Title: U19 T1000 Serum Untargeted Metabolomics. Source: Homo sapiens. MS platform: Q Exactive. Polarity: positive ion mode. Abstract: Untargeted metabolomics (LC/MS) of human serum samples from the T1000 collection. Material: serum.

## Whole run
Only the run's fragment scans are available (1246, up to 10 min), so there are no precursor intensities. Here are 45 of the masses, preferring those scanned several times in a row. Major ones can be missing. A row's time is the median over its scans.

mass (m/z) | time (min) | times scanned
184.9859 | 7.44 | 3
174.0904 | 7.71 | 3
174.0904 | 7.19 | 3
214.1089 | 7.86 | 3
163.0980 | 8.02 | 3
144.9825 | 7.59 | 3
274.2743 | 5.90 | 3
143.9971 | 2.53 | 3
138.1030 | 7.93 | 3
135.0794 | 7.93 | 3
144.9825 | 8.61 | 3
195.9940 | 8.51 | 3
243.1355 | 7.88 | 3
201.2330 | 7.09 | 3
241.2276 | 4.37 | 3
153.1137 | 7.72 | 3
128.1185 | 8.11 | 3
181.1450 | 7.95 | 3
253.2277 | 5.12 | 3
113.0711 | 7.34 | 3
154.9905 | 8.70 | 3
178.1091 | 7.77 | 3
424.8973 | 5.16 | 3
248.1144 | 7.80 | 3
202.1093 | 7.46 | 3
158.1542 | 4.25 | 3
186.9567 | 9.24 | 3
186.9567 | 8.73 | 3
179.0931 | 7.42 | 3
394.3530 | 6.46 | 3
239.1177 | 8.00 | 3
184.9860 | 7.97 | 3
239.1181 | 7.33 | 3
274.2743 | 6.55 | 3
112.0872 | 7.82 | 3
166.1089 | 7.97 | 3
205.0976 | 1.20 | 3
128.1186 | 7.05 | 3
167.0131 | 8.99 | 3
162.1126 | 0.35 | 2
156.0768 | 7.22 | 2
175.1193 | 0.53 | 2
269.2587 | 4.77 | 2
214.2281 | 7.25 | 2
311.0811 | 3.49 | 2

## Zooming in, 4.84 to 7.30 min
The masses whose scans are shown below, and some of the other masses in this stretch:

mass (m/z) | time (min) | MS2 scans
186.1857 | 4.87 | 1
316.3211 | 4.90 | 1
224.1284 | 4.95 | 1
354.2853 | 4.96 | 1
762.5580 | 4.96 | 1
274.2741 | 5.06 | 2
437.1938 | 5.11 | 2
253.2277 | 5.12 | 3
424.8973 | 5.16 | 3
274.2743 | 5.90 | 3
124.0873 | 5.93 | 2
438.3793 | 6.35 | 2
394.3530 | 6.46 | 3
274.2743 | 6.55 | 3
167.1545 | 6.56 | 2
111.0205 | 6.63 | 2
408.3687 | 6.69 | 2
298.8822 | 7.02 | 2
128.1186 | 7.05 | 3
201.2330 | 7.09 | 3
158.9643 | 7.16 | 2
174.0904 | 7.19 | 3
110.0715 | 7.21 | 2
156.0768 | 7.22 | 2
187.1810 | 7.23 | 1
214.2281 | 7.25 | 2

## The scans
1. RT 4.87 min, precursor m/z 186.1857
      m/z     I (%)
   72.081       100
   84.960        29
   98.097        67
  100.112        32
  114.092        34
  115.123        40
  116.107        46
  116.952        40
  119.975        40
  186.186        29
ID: C11H24NO+; most likely C11H23NO as [M+H]+. No structure assigned. Confidence 0.86.
Annotated peaks: 72.081 C4H10N+; 98.097 C6H12N+ (loss of C5H12O); 100.112 C6H14N+ (loss of C5H10O); 114.092 C6H12NO+ (loss of C5H12); 116.107 C6H14NO+ (loss of C5H10); 186.186 C11H24NO+ (precursor)
Candidates for C11H23NO [M+H]+, with the chance of each: 0.07 CCC(C)CNC(=O)C(C)C(C)C (in silico); 0.04 2,3-dimethyl-N-(3-methylbutyl)butanamide, CC(C)CCNC(=O)C(C)C(C)C; 0.89 something else

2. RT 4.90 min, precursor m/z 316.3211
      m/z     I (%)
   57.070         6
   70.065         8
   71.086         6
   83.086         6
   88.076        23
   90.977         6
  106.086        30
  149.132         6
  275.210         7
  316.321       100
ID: Tentative composition C19H42NO2+. Confidence 0.76.
Annotated peaks: 57.070 C4H9+; 70.065 C4H8N+; 71.086 C5H11+; 83.086 C6H11+; 88.076 C4H10NO+; 106.086 C4H12NO2+; 149.132 C11H17+; 316.321 C19H42NO2+ (precursor)
Candidates, with the chance of each: 0.28 Methyl stearate, CCCCCCCCCCCCCCCCCC(=O)OC as [M+NH4]+; 0.12 FA 19:0, CCCCCCCCCCCCCCCCCCC(=O)O as [M+NH4]+; 0.04 2-[2-hydroxyethyl(pentadecyl)amino]ethanol, CCCCCCCCCCCCCCCN(CCO)CCO as [M+H]+; 0.56 something else

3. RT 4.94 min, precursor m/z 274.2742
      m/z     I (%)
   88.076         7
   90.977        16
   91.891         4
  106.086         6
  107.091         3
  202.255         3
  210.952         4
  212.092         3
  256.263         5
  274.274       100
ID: Composition C16H36NO2+; not identified further. This scan alone may not settle the call.

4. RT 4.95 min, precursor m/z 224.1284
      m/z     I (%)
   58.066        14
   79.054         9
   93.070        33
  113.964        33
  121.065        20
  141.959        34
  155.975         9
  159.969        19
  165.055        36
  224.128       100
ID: Composition C12H18NO3+; not identified further.

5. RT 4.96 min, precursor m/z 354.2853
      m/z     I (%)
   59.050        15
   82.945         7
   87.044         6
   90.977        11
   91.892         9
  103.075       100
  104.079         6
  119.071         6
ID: C17H40NO6+; most likely C17H36O6 as [M+NH4]+. No structure assigned. Confidence 0.82.
Annotated peaks: 59.050 C3H7O+; 87.044 C4H7O2+; 103.075 C5H11O2+; 119.071 C5H11O3+
Candidates for C17H36O6 [M+NH4]+, with the chance of each: 0.15 CCCCCCOCCOCCOCCOCCOCCOC; 0.85 something else

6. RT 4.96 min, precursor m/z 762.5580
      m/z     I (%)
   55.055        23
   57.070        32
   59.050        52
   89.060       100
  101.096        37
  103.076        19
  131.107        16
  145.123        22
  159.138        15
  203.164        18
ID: Tentative composition C37H80NO14+. Confidence 0.84.
Annotated peaks: 55.055 C4H7+; 57.070 C4H9+; 59.050 C3H7O+; 89.060 C4H9O2+; 101.096 C6H13O+; 103.076 C5H11O2+; 131.107 C7H15O2+; 145.123 C8H17O2+; 159.138 C9H19O2+; 203.164 C11H23O3+

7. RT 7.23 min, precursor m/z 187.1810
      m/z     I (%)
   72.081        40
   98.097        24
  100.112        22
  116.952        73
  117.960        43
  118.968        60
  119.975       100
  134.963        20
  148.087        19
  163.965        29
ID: Tentative composition C10H23N2O+. The call may need more than this one scan. Some main peaks are unassigned, so the spectrum may be mixed.

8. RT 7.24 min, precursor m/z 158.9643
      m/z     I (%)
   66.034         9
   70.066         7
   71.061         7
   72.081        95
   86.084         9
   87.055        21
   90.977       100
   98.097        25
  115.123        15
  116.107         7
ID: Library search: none. No confident formula.

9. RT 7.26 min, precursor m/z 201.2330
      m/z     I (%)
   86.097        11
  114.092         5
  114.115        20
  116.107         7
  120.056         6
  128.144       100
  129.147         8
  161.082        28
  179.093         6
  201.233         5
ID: C12H29N2+; most likely C12H28N2 as [M+H]+. No structure assigned. Confidence 0.82.
Annotated peaks: 86.097 C5H12N+; 128.144 C8H18N+ (loss of C4H11N); 201.233 C12H29N2+ (precursor)
Candidates for C12H28N2 [M+H]+, with the chance of each: 0.21 N,N,N',N'-tetraethylbutane-1,4-diamine, CCN(CC)CCCCN(CC)CC; 0.79 something else

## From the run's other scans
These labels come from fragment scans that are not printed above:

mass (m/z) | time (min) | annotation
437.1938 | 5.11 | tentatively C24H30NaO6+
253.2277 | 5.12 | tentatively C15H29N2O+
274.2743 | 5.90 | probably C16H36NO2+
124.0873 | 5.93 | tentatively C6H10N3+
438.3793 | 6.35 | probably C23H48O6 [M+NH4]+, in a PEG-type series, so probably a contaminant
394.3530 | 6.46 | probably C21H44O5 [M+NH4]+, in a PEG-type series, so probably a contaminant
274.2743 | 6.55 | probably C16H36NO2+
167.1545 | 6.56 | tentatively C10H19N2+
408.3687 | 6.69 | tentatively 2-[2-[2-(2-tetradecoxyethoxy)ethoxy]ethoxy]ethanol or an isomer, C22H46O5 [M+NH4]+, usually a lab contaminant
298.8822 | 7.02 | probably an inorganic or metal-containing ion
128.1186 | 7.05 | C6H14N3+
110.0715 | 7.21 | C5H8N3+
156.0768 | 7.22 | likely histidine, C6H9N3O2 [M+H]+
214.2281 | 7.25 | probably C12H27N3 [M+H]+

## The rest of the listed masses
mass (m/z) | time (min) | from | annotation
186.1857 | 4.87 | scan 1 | probably C11H23NO [M+H]+
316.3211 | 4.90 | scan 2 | tentatively C19H42NO2+
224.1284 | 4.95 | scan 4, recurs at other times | probably C12H18NO3+ (perhaps background, or a peak's tail)
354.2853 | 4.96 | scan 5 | probably C17H36O6 [M+NH4]+
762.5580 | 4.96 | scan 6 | tentatively C37H80NO14+
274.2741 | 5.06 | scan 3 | probably C16H36NO2+
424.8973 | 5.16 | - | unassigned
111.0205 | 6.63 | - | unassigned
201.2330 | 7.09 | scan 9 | probably C12H28N2 [M+H]+
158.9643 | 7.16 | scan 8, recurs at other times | unassigned (perhaps background, or a peak's tail)
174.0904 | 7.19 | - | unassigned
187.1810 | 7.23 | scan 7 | tentatively C10H23N2O+ (the spectrum may be mixed)